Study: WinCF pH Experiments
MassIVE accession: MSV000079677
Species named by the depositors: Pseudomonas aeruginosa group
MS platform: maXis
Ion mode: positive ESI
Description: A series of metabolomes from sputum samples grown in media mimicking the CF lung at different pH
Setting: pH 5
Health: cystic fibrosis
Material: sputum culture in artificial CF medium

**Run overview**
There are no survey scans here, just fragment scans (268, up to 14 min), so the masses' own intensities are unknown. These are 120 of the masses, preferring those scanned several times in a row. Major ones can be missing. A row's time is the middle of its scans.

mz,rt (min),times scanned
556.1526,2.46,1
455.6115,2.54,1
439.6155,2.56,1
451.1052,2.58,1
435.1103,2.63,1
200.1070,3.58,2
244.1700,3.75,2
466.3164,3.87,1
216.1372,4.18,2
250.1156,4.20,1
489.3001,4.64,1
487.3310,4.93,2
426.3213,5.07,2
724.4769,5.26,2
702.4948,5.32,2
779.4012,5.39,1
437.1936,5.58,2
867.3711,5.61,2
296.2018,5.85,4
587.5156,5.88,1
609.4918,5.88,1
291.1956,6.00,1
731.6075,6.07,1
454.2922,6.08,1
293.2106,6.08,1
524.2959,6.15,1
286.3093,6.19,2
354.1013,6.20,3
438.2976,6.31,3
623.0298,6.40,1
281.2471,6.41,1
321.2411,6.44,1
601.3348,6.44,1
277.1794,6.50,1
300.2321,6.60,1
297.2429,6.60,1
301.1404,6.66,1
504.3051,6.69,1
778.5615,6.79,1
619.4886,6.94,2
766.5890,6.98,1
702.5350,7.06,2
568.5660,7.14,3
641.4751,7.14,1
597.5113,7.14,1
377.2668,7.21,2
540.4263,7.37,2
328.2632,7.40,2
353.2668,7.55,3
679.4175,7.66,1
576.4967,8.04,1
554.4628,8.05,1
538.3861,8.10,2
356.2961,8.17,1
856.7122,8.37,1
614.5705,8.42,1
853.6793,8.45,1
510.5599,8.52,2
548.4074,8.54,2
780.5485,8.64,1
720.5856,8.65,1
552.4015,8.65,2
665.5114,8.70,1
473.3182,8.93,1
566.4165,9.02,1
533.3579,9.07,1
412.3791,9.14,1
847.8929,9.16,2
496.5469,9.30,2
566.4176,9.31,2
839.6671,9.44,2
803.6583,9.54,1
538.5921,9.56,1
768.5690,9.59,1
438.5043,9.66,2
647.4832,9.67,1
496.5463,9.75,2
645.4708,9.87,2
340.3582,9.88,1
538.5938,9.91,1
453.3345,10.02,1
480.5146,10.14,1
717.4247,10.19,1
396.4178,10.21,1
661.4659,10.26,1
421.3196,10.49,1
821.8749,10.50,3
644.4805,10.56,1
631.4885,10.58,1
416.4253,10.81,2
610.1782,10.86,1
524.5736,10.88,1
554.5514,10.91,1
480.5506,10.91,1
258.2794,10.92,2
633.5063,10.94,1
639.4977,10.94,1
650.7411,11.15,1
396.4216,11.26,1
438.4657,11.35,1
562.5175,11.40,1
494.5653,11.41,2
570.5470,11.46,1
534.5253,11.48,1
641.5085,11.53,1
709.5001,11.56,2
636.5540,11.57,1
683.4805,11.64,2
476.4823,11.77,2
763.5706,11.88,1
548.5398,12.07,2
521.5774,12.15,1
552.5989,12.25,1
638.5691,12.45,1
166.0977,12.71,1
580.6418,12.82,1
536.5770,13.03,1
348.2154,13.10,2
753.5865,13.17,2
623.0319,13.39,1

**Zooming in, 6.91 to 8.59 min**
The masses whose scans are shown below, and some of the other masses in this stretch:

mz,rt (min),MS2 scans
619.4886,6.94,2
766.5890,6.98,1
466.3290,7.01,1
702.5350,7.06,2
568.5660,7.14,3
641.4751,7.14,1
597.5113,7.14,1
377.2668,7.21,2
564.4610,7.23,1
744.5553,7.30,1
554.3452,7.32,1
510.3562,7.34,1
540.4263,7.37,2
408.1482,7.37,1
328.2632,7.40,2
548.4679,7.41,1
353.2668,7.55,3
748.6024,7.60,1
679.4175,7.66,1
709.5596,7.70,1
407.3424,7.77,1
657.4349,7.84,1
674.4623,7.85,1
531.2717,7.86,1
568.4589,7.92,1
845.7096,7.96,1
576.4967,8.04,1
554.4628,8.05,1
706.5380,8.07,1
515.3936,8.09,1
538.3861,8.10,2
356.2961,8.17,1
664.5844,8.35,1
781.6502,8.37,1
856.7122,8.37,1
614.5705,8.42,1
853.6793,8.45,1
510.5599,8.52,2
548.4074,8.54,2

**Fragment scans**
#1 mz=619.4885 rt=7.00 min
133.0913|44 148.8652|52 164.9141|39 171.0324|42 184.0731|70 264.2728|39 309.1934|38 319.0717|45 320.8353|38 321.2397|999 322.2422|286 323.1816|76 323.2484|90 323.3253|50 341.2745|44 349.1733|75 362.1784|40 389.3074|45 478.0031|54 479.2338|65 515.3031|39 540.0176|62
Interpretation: Tentative composition C36H68NaO6+. This scan alone may not settle the call. Estimated probability 0.55.
Annotated peaks:
  321.2397: C18H34NaO3+
  323.1816: C16H28NaO5+

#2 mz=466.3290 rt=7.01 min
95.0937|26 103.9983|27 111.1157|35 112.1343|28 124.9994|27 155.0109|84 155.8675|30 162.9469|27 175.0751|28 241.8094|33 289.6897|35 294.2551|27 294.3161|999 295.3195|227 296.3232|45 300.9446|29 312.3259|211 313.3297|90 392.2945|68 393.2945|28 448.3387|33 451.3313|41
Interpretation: Likely formula C23H48NO6P ([M+H]+, ion C23H49NO6P+). Estimated probability 0.93. Class: Glycerophospholipids.
Annotated peaks:
  155.0109: C3H8O5P+
  294.3161: C20H40N+
  312.3259: C20H42NO+
  392.2945: C20H43NO4P+ loss of C3H6O2
Ranked candidates for C23H48NO6P [M+H]+:
  CCCCCCCCC=CCCCCCCCCNCCOP(=O)(O)OCC(O)CO (in silico), p=0.09
  other, p=0.91

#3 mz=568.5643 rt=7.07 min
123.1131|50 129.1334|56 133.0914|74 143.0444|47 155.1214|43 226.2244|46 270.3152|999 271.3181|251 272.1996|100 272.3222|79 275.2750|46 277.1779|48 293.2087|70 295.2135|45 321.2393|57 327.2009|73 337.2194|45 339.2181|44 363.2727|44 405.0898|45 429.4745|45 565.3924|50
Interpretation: Tentative composition C36H74NO3+. This scan alone may not settle the call. Estimated probability 0.78.
Annotated peaks:
  270.3152: C18H40N+

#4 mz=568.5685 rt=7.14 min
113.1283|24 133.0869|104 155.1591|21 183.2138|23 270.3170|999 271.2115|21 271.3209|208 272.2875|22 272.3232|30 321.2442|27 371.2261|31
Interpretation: Tentative composition C36H74NO3+. This scan alone may not settle the call. Estimated probability 0.79.
Annotated peaks:
  270.3170: C18H40N+

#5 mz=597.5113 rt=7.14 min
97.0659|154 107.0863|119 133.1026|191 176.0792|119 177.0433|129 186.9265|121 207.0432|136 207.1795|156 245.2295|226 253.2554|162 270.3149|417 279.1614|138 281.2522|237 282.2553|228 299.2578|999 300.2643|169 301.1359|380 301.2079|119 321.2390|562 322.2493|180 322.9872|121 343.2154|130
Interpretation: Tentative composition C36H69O6+. This ion alone may not settle the call. Some main peaks are unassigned, so the spectrum may be mixed.

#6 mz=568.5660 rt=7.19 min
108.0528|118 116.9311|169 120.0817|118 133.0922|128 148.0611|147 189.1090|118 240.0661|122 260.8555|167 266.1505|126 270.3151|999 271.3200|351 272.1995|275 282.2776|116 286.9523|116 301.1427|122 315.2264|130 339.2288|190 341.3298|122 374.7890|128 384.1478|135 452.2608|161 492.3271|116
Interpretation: Tentative composition C36H74NO3+. Some main peaks are unassigned, so the spectrum may be mixed.

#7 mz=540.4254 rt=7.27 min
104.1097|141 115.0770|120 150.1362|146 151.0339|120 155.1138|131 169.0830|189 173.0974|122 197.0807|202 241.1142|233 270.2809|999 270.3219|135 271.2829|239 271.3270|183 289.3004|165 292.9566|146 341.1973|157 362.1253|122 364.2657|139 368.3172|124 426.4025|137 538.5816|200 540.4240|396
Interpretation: Tentative composition C31H58NO6+. Some main peaks are unassigned, so the spectrum may be mixed.

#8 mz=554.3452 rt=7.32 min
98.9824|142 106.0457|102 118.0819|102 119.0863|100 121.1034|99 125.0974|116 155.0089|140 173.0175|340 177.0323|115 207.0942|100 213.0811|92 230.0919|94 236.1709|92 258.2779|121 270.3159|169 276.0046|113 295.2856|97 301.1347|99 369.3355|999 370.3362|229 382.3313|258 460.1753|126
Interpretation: Likely the lipid LPS 20:0 (C26H52NO9P, [M+H]+). Estimated probability 0.75.
Annotated peaks:
  119.0863: C9H11+
  258.2779: C16H36NO+
  270.3159: C18H40N+
  369.3355: C23H45O3+
  382.3313: C23H44NO3+

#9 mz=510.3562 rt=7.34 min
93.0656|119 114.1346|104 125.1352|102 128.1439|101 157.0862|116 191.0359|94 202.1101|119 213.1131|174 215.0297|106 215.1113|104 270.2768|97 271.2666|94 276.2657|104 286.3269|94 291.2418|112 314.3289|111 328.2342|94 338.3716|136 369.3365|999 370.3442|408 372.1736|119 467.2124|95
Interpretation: Lipid: LPE 20:0 (C25H52NO7P, [M+H]+). Branching and the place of the chain on the backbone are not determined.
Annotated peaks:
  128.1439: C8H18N+
  157.0862: C8H13O3+
  213.1131: C11H17O4+
  369.3365: C23H45O3+

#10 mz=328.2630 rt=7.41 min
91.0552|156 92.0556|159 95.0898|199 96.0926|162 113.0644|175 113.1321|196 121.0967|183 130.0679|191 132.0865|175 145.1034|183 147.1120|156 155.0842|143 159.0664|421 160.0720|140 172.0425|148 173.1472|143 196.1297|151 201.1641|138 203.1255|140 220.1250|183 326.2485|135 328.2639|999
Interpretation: Tentative composition C22H34NO+. Some main peaks are unassigned, so the spectrum may be mixed.

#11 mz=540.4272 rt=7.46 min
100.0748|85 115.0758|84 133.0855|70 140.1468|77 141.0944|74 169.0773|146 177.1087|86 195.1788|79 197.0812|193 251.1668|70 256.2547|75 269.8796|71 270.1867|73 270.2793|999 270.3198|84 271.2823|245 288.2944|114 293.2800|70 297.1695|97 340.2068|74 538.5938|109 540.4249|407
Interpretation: Tentative composition C31H58NO6+. This scan alone may not settle the call. Estimated probability 0.65.
Annotated peaks:
  100.0748: C5H10NO+
  115.0758: C6H11O2+
  197.0812: C10H13O4+
  270.1867: C18H24NO+
  270.2793: C17H36NO+
  297.1695: C16H25O5+
  540.4249: C31H58NO6+ (precursor)

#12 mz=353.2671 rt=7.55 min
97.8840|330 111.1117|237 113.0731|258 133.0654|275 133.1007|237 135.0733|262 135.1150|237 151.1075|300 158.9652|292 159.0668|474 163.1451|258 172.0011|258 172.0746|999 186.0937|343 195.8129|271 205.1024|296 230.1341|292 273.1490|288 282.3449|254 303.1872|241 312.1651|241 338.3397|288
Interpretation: By mass alone: 151.1075 C5H15N2O3+, 133.1007 C10H13+.

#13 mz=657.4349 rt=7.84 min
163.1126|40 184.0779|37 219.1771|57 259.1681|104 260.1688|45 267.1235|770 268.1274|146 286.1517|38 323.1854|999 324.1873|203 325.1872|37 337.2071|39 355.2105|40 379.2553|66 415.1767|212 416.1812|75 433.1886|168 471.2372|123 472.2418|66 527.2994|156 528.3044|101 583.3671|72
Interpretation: Tentatively CC(C)(C)c1cc(CCC(=O)OCC(CO)(CO)COC(=O)CCc2cc(C(C)(C)C)c(O)c(C(C)(C)C)c2)cc(C(C)(C)C)c1O or a related isomer (C39H60O8, [M+H]+). Estimated probability 0.52.
Annotated peaks:
  259.1681: C17H23O2+
  267.1235: C14H19O5+
  323.1854: C18H27O5+
  355.2105: C19H31O6+
  415.1767: C23H27O7+
  471.2372: C27H35O7+
  527.2994: C31H43O7+
  528.3044: C31H44O7+•
Ranked candidates for C39H60O8 [M+H]+:
  CC(C)(C)c1cc(CCC(=O)OCC(CO)(CO)COC(=O)CCc2cc(C(C)(C)C)c(O)c(C(C)(C)C)c2)cc(C(C)(C)C)c1O, p=0.37
  CC(C)(C)c1cc(CCC(=O)OCC(C)(COC(=O)CCc2cc(C(C)(C)C)c(O)c(C(C)(C)C)c2)C(O)O)cc(C(C)(C)C)c1O, p=0.07
  other, p=0.56

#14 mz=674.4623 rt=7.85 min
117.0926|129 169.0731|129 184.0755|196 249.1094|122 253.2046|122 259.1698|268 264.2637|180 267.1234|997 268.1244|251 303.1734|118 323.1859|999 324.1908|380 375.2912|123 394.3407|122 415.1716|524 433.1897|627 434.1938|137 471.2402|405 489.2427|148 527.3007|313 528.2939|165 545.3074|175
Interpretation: Elutes with scan 13, and the two masses fit one molecule, C39H60O8, as [M+H]+ there and [M+NH4]+ here. [M+NH4]+ of C39H60O8, probably CC(C)(C)c1cc(CCC(=O)OCC(CO)(CO)COC(=O)CCc2cc(C(C)(C)C)c(O)c(C(C)(C)C)c2)cc(C(C)(C)C)c1O. This scan alone may not settle the call. Estimated probability 0.73.
Annotated peaks:
  169.0731: C8H11NO3+•
  184.0755: C12H10NO+
  259.1698: C17H23O2+
  267.1234: C14H19O5+
  303.1734: C22H23O+
  323.1859: C18H27O5+
  545.3074: C31H45O8+
Ranked candidates for C39H60O8 [M+NH4]+:
  CC(C)(C)c1cc(CCC(=O)OCC(CO)(CO)COC(=O)CCc2cc(C(C)(C)C)c(O)c(C(C)(C)C)c2)cc(C(C)(C)C)c1O, p=0.73
  other, p=0.27

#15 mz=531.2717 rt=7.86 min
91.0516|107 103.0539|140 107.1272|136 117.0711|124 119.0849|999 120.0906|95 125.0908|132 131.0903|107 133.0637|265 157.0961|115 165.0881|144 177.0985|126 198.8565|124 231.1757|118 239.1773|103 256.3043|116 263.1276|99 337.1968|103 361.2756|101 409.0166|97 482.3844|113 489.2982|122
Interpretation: By mass alone: 119.0849 C9H11+, 103.0539 C8H7+.

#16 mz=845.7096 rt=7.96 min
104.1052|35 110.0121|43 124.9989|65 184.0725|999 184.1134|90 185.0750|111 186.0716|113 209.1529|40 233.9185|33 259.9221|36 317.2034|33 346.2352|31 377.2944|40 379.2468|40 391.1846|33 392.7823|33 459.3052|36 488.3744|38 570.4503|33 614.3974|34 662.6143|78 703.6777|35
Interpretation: Likely formula C48H97N2O7P ([M+H]+, ion C48H98N2O7P+). Estimated probability 0.74. Class: Glycerophospholipids.
Annotated peaks:
  184.0725: C5H15NO4P+

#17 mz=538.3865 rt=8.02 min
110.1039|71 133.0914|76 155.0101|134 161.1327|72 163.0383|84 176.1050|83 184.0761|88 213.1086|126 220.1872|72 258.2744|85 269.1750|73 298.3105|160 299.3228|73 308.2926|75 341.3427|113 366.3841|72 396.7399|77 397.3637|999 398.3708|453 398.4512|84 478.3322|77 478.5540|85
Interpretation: Composition C27H57NO7P+; not identified further. This scan alone may not settle the call.

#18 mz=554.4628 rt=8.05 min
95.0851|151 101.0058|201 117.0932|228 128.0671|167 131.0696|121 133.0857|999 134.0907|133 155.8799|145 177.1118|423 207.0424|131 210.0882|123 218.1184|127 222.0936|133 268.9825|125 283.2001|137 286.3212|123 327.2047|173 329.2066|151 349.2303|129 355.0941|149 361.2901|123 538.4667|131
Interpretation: Tentative composition C29H64NO8+.

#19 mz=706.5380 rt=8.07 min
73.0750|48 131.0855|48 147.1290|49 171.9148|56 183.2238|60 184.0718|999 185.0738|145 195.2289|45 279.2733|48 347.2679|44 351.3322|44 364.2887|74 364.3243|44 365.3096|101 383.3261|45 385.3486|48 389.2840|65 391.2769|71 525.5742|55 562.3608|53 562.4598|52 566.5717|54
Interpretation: Fragments are those of a phosphatidylcholine. Mass fits PC 30:0, C38H76NO8P, as [M+H]+.
Annotated peaks:
  131.0855: C10H11+
  365.3096: C26H39N+•
  385.3486: C27H45O+
  562.4598: C31H65NO5P+

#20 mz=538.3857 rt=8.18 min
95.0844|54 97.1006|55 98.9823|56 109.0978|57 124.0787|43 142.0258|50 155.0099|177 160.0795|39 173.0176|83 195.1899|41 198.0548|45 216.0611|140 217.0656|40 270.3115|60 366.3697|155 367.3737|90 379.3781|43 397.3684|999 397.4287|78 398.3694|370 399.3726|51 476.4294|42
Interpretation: Lipid: LPE 22:0 (C27H56NO7P, [M+H]+). The spectrum gives chain length, not branching or attachment site.
Annotated peaks:
  95.0844: C7H11+
  97.1006: C7H13+
  142.0258: C2H9NO4P+
  155.0099: C3H8O5P+
  397.3684: C25H49O3+

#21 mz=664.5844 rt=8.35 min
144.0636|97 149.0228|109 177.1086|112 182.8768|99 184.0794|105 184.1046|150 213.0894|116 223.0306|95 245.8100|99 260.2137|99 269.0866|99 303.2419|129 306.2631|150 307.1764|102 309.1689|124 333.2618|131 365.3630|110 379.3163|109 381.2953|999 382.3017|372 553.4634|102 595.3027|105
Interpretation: Tentative composition C39H79NNaO5+. This ion alone may not settle the call. Estimated probability 0.60.
Annotated peaks:
  144.0636: C4H11NNaO3+
  306.2631: C16H36NO4+
  333.2618: C18H37O5+
  379.3163: C22H44NaO3+
  381.2953: C21H42NaO4+

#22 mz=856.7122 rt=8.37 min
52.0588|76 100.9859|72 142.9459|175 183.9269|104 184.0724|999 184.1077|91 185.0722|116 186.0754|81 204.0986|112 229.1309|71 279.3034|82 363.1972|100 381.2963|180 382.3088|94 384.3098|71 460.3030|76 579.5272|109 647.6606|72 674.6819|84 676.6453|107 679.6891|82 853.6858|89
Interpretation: ether phosphatidylcholine; PC O-42:2; C50H98NO7P; [M+H]+.
Annotated peaks:
  100.9859: C3HO4+
  184.0724: C5H15NO4P+
  279.3034: C20H39+
  384.3098: C22H42NO4+
  674.6819: C45H88NO2+

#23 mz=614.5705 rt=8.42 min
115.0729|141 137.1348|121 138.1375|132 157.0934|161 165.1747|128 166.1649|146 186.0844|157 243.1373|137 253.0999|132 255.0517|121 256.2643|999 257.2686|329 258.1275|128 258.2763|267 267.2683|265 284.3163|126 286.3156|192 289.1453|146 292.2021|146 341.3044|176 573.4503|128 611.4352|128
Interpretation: Tentative composition C37H76NO5+. Some main peaks are unassigned, so the spectrum may be mixed.

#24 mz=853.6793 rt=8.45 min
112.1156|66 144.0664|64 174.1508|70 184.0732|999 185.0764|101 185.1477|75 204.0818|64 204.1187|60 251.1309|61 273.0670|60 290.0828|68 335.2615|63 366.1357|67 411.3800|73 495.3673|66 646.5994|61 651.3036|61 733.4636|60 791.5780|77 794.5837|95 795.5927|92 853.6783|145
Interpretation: Tentative composition C49H94N2O7P+.
Annotated peaks:
  144.0664: C6H10NO3+
  184.0732: C5H15NO4P+
  204.0818: C15H10N+
  853.6783: C49H94N2O7P+ (precursor)

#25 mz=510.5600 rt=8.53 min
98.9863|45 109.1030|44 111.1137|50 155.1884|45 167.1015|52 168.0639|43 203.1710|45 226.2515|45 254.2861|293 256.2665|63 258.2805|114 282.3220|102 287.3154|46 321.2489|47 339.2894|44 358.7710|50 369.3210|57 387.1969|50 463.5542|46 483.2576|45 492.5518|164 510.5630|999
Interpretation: Tentative composition C34H72NO+.

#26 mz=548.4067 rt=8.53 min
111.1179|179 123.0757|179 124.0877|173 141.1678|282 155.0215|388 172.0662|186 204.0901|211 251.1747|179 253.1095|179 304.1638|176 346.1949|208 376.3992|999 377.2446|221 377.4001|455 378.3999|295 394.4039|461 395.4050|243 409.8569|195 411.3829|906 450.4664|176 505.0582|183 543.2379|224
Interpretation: Tentative composition C29H59NO6P+. This scan alone may not settle the call.

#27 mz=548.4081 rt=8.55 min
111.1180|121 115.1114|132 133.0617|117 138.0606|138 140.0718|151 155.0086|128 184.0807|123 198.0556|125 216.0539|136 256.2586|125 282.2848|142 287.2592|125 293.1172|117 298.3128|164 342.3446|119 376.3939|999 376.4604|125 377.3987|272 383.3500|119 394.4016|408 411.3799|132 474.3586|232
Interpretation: Tentative composition C29H59NO6P+. This scan alone may not settle the call.

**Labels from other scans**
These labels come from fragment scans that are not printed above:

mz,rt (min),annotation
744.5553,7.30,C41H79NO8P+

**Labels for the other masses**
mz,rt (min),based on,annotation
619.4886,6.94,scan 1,tentatively C36H68NaO6+
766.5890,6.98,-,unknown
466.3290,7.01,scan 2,probably C23H48NO6P [M+H]+
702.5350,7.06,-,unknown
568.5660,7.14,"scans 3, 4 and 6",tentatively C36H74NO3+
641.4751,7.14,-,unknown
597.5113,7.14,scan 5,tentatively C36H69O6+ (the spectrum may be mixed)
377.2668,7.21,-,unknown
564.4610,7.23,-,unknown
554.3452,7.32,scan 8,"likely LPS 20:0, C26H52NO9P [M+H]+"
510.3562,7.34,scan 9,"LPE 20:0, C25H52NO7P [M+H]+"
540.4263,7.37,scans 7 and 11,tentatively C31H58NO6+ (the spectrum may be mixed)
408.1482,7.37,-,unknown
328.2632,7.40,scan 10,tentatively C22H34NO+ (the spectrum may be mixed)
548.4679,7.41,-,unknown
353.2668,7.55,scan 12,unknown
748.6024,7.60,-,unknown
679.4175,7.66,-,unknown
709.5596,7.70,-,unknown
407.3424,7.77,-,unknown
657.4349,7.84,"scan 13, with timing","probably [M+H]+ of the molecule that gives 674.4623 (C39H60O8), usually a lab contaminant"
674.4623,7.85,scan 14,"likely CC(C)(C)c1cc(CCC(=O)OCC(CO)(CO)COC(=O)CCc2cc(C(C)(C)C)c(O)c(C(C)(C)C)c2)cc(C(C)(C)C)c1O, C39H60O8 [M+NH4]+, usually a lab contaminant"
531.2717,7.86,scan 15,unknown
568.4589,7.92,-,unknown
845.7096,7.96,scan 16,probably C48H97N2O7P [M+H]+
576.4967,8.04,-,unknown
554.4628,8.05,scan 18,tentatively C29H64NO8+
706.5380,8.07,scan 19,"PC 30:0, C38H76NO8P [M+H]+"
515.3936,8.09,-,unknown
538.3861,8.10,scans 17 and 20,"LPE 22:0, C27H56NO7P [M+H]+"
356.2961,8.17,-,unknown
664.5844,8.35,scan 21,tentatively C39H79NNaO5+
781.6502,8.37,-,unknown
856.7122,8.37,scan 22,"PC O-42:2, C50H98NO7P [M+H]+"
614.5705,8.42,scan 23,tentatively C37H76NO5+ (the spectrum may be mixed)
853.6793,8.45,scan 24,tentatively C49H94N2O7P+
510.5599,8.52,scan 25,tentatively C34H72NO+
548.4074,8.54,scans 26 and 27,tentatively C29H59NO6P+

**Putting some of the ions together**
- At 7.85 min, 2 masses probably come from one molecule, likely CC(C)(C)c1cc(CCC(=O)OCC(CO)(CO)COC(=O)CCc2cc(C(C)(C)C)c(O)c(C(C)(C)C)c2)cc(C(C)(C)C)c1O (C39H60O8), usually a lab contaminant: 674.4623 [M+NH4]+ and 657.4349 [M+H]+.